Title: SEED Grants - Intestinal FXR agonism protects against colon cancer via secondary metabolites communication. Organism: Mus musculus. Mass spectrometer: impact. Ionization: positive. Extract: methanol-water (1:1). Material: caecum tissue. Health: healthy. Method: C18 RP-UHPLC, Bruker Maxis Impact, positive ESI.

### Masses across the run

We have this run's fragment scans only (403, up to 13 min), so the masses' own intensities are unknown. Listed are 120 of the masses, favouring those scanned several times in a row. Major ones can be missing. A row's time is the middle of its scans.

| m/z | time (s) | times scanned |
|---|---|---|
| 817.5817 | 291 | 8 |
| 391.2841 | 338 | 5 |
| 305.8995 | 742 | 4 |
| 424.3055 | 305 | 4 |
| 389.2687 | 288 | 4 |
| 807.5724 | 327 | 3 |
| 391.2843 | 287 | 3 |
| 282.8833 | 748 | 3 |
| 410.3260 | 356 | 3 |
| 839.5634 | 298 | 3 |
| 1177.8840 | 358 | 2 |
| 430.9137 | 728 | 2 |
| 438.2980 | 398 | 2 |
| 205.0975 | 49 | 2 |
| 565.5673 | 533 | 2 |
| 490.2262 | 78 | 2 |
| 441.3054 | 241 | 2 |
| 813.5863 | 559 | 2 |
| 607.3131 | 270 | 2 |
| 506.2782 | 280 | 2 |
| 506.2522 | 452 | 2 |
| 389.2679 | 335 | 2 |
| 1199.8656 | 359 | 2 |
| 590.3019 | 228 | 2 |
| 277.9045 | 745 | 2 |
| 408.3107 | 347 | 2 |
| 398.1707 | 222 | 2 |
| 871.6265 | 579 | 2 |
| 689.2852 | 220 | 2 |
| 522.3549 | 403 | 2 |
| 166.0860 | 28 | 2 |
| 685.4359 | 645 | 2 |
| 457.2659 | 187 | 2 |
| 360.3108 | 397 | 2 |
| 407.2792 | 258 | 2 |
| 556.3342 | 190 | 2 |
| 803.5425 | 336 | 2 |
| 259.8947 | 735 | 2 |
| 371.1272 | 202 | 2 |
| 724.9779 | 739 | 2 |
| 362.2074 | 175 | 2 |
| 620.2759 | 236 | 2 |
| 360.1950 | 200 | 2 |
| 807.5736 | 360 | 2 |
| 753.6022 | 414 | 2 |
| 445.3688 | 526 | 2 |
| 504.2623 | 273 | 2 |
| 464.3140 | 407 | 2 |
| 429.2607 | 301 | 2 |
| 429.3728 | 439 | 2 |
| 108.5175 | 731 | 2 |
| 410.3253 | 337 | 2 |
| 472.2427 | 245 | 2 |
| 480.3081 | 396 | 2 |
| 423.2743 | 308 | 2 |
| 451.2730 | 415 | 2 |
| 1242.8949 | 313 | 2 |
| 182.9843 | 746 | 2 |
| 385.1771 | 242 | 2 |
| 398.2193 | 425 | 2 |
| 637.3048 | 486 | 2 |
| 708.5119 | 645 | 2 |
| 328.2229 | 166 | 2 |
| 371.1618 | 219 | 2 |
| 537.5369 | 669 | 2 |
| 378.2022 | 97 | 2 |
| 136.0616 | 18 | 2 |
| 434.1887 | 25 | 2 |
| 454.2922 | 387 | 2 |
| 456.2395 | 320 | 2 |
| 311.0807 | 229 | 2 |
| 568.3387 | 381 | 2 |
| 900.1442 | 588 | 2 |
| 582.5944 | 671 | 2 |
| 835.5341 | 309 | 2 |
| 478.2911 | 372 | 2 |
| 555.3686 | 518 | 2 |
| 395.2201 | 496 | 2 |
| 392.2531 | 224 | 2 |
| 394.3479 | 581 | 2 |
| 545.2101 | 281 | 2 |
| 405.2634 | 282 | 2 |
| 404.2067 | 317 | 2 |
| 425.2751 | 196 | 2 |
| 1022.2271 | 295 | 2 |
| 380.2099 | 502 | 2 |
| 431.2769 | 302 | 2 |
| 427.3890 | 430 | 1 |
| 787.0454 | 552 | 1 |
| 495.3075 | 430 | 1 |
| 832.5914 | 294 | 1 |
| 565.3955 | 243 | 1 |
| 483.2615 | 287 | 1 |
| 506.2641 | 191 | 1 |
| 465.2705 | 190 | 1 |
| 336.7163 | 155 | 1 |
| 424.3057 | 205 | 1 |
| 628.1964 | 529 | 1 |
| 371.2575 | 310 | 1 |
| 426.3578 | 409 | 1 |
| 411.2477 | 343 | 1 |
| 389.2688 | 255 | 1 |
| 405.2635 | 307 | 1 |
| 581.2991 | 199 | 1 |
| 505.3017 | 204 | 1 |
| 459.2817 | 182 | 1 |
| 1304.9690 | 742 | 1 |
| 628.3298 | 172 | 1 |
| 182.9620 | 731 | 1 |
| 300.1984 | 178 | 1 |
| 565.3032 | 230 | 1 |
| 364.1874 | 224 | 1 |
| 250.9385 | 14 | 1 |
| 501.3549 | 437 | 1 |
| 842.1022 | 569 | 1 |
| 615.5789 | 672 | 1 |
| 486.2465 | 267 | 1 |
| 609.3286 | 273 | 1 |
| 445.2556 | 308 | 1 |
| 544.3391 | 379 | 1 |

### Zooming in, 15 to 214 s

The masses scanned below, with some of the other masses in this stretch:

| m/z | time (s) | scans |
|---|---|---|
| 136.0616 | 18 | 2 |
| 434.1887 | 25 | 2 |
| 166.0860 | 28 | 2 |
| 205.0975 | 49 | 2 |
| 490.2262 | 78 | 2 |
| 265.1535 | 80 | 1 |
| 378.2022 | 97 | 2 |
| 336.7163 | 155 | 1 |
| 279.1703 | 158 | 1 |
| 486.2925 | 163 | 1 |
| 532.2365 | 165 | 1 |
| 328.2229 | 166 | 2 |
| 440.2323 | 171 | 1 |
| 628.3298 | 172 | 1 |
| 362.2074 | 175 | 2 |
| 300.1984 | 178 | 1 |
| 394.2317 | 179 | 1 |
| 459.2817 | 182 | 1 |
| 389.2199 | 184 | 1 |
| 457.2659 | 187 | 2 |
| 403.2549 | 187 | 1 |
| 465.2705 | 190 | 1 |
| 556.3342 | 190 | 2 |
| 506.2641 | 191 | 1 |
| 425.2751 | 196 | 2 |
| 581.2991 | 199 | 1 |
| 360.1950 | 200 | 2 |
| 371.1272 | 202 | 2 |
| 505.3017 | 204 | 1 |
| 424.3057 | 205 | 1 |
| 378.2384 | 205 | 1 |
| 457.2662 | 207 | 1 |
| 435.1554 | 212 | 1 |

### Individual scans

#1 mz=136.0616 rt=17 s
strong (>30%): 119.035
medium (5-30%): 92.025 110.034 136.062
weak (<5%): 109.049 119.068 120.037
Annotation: Composition C5H6N5+; not identified further. This scan alone may not settle the call. (p = 0.98).
Fragment ions: 92.025 C4H2N3+ | 119.035 C5H3N4+ | 136.062 precursor

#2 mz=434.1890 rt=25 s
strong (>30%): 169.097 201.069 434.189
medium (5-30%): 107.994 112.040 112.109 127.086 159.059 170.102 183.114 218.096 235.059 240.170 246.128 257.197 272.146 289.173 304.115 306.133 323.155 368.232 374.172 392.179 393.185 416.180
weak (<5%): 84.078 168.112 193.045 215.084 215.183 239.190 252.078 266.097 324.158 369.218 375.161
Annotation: Ion C17H32N5O4S2+, likely [M+H]+ of C17H31N5O4S2; structure open. (p = 0.83).
Fragment ions: 107.994 C2H6NS2+ | 112.040 C5H6NO2+ | 127.086 C6H11N2O+ | 159.059 C6H11N2OS+ | 169.097 C8H13N2O2+ | 193.045 C6H13N2OS2+ | 235.059 C10H9N3O4+• | 240.170 C12H22N3O2+ | 257.197 C12H25N4O2+ | 266.097 C9H20N3O2S2+ | 272.146 C11H20N4O4+• | 304.115 C12H22N3O2S2+ | 434.189 precursor

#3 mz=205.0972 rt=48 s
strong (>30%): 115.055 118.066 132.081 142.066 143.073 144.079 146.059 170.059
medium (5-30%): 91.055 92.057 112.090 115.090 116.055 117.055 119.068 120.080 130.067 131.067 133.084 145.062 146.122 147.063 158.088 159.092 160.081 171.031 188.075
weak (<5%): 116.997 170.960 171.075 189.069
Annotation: Composition C11H13N2O2+; not identified further. This scan alone may not settle the call. (p = 0.90).
Candidates for C11H12N2O2 [M+H]+, with the chance of each: Tryptophan, NC(Cc1c[nH]c2ccccc12)C(=O)O, p=0.19 | other, p=0.81
Fragment ions: 91.055 C7H7+ | 118.066 C8H8N+ | 120.080 C8H10N+ | 132.081 C9H10N+ | 142.066 C10H8N+ | 143.073 C10H9N+• | 144.079 C10H10N+ | 146.059 C9H8NO+ | 159.092 C10H11N2+ | 170.059 C11H8NO+

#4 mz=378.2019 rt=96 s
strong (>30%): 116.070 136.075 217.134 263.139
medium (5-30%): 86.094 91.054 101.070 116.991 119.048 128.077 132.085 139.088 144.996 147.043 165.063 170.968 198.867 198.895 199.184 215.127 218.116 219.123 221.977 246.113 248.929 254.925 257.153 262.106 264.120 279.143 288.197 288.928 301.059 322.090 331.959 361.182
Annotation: Best ion formula, uncertain: C19H28N3O5+. (p = 0.57).
Candidates for C19H27N3O5 [M+H]+, with the chance of each: Tyr-Val-Pro, CC(C)C(NC(=O)C(N)Cc1ccc(O)cc1)C(=O)N1CCCC1C(=O)O, p=0.23 | Val-Tyr-Pro, CC(C)C(N)C(=O)NC(Cc1ccc(O)cc1)C(=O)N1CCCC1C(=O)O, p=0.14 | other, p=0.63
Fragment ions: 91.054 C7H7+ | 101.070 C4H9N2O+ | 116.070 C5H10NO2+ | 119.048 C8H7O+ | 136.075 C8H10NO+ | 147.043 C9H7O2+ | 215.127 C11H19O4+ | 218.116 C13H16NO2+ | 257.153 C17H21O2+ | 262.106 C14H16NO4+ | 263.139 C14H19N2O3+

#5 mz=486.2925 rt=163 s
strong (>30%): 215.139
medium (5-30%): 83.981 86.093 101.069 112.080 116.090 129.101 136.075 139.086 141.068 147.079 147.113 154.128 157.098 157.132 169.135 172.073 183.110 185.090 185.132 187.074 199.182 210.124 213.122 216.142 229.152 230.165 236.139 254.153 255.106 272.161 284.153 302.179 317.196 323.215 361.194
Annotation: Ion C22H40N5O7+, likely [M+H]+ of C22H39N5O7; structure open. (p = 0.87). Likely class: Polypeptides. This scan alone may not settle the call.
Candidates for C22H39N5O7 [M+H]+, with the chance of each: CC(C)CC(N)C(=O)NC(C)C(=O)NC(CO)C(=O)N1CCCC1C(=O)NC(C(=O)O)C(C)C (in silico), p=0.07 | CC(C)CC(NC(=O)C(C)N)C(=O)NC(CO)C(=O)N1CCCC1C(=O)NC(C(=O)O)C(C)C (in silico), p=0.03 | other, p=0.90
Fragment ions: 129.101 C6H13N2O+ | 136.075 C8H10NO+ | 139.086 C7H11N2O+ | 147.079 C10H11O+ | 147.113 C6H15N2O2+ | 185.090 C6H11N5O2+• | 185.132 C14H17+ | 187.074 C12H11O2+ | 213.122 C10H17N2O3+ | 215.139 C10H19N2O3+ | 230.165 C14H20N3+ | 236.139 C12H18N3O2+ | 254.153 C17H20NO+

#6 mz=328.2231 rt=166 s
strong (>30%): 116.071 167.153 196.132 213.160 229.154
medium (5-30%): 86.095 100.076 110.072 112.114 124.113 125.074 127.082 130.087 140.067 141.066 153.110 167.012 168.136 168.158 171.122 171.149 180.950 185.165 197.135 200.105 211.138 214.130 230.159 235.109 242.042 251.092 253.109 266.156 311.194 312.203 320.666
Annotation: Ion C16H30N3O4+, likely [M+H]+ of C16H29N3O4; structure open. (p = 0.76).
Fragment ions: 100.076 C5H10NO+ | 110.072 C5H8N3+ | 116.071 C5H10NO2+ | 124.113 C8H14N+ | 130.087 C6H12NO2+ | 141.066 C6H9N2O2+ | 167.153 C10H19N2+ | 171.149 C9H19N2O+ | 185.165 C10H21N2O+ | 196.132 C11H18NO2+ | 213.160 C11H21N2O2+ | 229.154 C11H21N2O3+

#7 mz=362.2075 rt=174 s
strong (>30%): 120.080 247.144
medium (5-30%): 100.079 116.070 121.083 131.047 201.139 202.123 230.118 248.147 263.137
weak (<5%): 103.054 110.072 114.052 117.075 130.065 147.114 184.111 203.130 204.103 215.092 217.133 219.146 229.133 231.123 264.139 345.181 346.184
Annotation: [M+H]+ of C19H27N3O4; a weak lead is Val-Phe-Pro, CC(C)C(N)C(=O)NC(Cc1ccccc1)C(=O)N1CCCC1C(=O)O or something close to it. (p = 0.52). Likely class: Carboxylic acids and derivatives.
Candidates for C19H27N3O4 [M+H]+, with the chance of each: Val-Phe-Pro, CC(C)C(N)C(=O)NC(Cc1ccccc1)C(=O)N1CCCC1C(=O)O, p=0.07 | Phe-Val-Pro, CC(C)C(NC(=O)C(N)Cc1ccccc1)C(=O)N1CCCC1C(=O)O, p=0.05 | other, p=0.88
Fragment ions: 116.070 C5H10NO2+ | 120.080 C8H10N+ | 131.047 C7H5N3+• | 247.144 C14H19N2O2+

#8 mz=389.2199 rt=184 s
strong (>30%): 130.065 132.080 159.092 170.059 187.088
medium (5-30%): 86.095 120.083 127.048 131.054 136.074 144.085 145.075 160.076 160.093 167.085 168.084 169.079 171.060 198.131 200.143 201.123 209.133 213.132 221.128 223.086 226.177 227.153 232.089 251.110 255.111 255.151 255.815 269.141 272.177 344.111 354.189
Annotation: Fragments with one fitting formula: 145.075 C9H9N2+, 132.080 C9H10N+, 130.065 C9H8N+.

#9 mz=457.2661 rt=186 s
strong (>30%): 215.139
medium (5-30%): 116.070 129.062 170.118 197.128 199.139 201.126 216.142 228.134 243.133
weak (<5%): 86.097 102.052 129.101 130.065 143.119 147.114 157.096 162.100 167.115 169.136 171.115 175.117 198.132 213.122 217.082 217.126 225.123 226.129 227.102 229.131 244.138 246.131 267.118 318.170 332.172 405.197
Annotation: Ion C21H37N4O7+, likely [M+H]+ of C21H36N4O7; structure open. (p = 0.86). Likely class: Carboxylic acids and derivatives.
Candidates for C21H36N4O7 [M+H]+, with the chance of each: CCC(C)C(NC(=O)C(N)CCC(=O)O)C(=O)NC(C(=O)N1CCCC1C(=O)O)C(C)C (in silico), p=0.08 | CC(C)CC(NC(=O)C(N)CCC(=O)O)C(=O)NC(C(=O)N1CCCC1C(=O)O)C(C)C (in silico), p=0.06 | other, p=0.86
Fragment ions: 116.070 C5H10NO2+ | 157.096 C7H13N2O2+ | 197.128 C10H17N2O2+ | 201.126 C14H17O+ | 215.139 C10H19N2O3+ | 225.123 C11H17N2O3+ | 227.102 C10H15N2O4+ | 228.134 C10H18N3O3+ | 243.133 C11H19N2O4+ | 267.118 C9H19N2O7+

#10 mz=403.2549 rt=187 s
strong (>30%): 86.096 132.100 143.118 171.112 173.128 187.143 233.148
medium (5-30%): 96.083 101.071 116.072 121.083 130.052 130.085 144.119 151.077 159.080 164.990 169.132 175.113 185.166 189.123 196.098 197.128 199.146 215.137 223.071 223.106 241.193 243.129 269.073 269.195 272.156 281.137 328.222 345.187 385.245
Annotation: Best ion formula, uncertain: C18H35N4O6+. (p = 0.51).
Fragment ions: 86.096 C5H12N+ | 101.071 C4H9N2O+ | 130.085 C6H12NO2+ | 143.118 C7H15N2O+ | 159.080 C11H11O+ | 169.132 C9H17N2O+ | 171.112 C8H15N2O2+ | 173.128 C8H17N2O2+ | 187.143 C9H19N2O2+ | 189.123 C8H17N2O3+ | 197.128 C10H17N2O2+ | 233.148 C10H21N2O4+ | 243.129 C6H19N4O6+ | 281.137 C15H21O5+ | 328.222 C16H30N3O4+

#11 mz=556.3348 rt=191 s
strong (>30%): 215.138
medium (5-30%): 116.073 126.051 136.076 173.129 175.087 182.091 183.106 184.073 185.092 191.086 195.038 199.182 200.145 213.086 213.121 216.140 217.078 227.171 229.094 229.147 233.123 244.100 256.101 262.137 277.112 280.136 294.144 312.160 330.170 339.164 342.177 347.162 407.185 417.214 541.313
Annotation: Ion C26H46N5O8+, likely [M+H]+ of C26H45N5O8; structure open. (p = 0.90). Likely class: Polypeptides. This scan alone may not settle the call.
Candidates for C26H45N5O8 [M+H]+, with the chance of each: CCC(C)C(N)C(=O)NC(C(=O)NC(CC(=O)O)C(=O)N1CCCC1C(=O)NC(C(=O)O)C(C)C)C(C)CC (in silico), p=0.06 | CCC(C)C(NC(=O)C(N)CC(C)C)C(=O)NC(CC(=O)O)C(=O)N1CCCC1C(=O)NC(C(=O)O)C(C)C (in silico), p=0.03 | CC(C)CC(N)C(=O)NC(CC(C)C)C(=O)NC(CC(=O)O)C(=O)N1CCCC1C(=O)NC(C(=O)O)C(C)C (in silico), p=0.03 | other, p=0.88
Fragment ions: 173.129 C8H17N2O2+ | 182.091 C8H12N3O2+ | 185.092 C8H13N2O3+ | 213.086 C9H13N2O4+ | 215.138 C10H19N2O3+ | 229.094 C10H15NO5+• | 277.112 C9H17N4O6+ | 294.144 C14H20N3O4+ | 342.177 C14H24N5O5+

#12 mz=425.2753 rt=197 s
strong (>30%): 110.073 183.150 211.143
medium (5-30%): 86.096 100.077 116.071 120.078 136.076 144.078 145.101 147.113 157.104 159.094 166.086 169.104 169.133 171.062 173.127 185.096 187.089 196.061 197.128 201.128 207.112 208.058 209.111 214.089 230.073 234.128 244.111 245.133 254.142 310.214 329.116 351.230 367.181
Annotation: Ion C21H37N4O5+, likely [M+H]+ of C21H36N4O5; structure open. This scan alone may not settle the call. (p = 0.93).
Candidates for C21H36N4O5 [M+H]+, with the chance of each: CC(C)CC(N)C(=O)N1CCCC1C(=O)NC(C(=O)N1CCCC1C(=O)O)C(C)C (in silico), p=0.13 | CCC(C)C(N)C(=O)N1CCCC1C(=O)NC(C(=O)N1CCCC1C(=O)O)C(C)C (in silico), p=0.04 | other, p=0.83
Fragment ions: 86.096 C5H12N+ | 116.071 C5H10NO2+ | 136.076 C8H10NO+ | 145.101 C11H13+ | 147.113 C6H15N2O2+ | 166.086 C9H12NO2+ | 169.133 C9H17N2O+ | 173.127 C8H17N2O2+ | 183.150 C10H19N2O+ | 185.096 C13H13O+ | 197.128 C10H17N2O2+ | 201.128 C14H17O+ | 207.112 C11H15N2O2+ | 208.058 C8H8N4O3+• | 211.143 C11H19N2O2+ | 310.214 C19H26N4+•

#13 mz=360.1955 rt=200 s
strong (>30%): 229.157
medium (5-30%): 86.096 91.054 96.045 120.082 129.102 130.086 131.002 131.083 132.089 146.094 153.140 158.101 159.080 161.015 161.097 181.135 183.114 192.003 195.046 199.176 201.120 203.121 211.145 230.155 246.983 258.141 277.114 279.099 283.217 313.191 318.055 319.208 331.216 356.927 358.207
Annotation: Fragments with one fitting formula: 129.102 C6H13N2O+, 96.045 C5H6NO+.

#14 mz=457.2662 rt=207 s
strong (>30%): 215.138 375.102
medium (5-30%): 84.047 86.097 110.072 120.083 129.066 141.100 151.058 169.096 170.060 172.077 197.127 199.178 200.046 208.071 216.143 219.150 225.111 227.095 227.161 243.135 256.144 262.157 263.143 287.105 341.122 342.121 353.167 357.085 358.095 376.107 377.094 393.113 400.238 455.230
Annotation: Best ion formula, uncertain: C21H37N4O7+. This scan alone may not settle the call. (p = 0.76).
Fragment ions: 86.097 C5H12N+ | 169.096 C8H13N2O2+ | 170.060 C11H8NO+ | 197.127 C10H17N2O2+ | 200.046 C10H6N3O2+ | 208.071 C9H10N3O3+ | 215.138 C10H19N2O3+ | 225.111 C12H17O4+ | 243.135 C14H17N3O+• | 263.143 C19H19O+

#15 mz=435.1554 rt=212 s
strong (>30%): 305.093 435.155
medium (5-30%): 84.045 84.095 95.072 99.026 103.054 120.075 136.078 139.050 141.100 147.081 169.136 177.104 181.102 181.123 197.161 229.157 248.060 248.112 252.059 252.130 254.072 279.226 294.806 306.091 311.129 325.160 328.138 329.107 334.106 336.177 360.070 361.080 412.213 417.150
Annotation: Fragments with one fitting formula: 139.050 C6H7N2O2+, 103.054 C8H7+.

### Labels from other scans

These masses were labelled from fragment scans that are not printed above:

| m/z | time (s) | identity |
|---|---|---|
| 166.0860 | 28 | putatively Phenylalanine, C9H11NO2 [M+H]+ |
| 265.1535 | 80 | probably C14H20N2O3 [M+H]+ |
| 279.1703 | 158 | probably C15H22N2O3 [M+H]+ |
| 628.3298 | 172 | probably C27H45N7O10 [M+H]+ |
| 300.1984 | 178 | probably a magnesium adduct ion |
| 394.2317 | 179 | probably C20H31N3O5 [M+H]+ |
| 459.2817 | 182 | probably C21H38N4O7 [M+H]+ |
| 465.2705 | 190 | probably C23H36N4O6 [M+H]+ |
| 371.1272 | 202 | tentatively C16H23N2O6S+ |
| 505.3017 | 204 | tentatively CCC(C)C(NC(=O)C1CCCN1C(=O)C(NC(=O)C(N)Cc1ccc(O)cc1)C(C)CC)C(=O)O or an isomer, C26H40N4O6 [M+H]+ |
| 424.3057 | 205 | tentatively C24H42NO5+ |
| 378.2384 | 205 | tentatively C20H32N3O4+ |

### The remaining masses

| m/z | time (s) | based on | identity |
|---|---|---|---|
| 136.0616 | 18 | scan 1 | probably C5H6N5+ |
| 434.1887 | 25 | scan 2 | probably C17H31N5O4S2 [M+H]+ |
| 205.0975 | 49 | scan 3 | probably C11H13N2O2+ |
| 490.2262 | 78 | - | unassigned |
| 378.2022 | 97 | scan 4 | tentatively C19H28N3O5+ |
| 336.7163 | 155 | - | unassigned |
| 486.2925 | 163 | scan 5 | probably C22H39N5O7 [M+H]+ |
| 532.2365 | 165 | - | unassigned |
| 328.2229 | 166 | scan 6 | probably C16H29N3O4 [M+H]+ |
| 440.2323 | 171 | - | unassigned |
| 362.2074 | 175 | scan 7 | tentatively Val-Phe-Pro or an isomer, C19H27N3O4 [M+H]+ |
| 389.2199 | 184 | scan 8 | unassigned |
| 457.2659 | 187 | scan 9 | probably C21H36N4O7 [M+H]+ |
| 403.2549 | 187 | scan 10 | tentatively C18H35N4O6+ |
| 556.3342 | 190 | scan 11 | probably C26H45N5O8 [M+H]+ |
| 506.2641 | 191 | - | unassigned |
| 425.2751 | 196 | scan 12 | probably C21H36N4O5 [M+H]+ |
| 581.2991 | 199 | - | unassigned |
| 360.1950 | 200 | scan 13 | unassigned |
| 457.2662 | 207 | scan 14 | tentatively C21H37N4O7+ |
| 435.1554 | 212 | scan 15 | unassigned |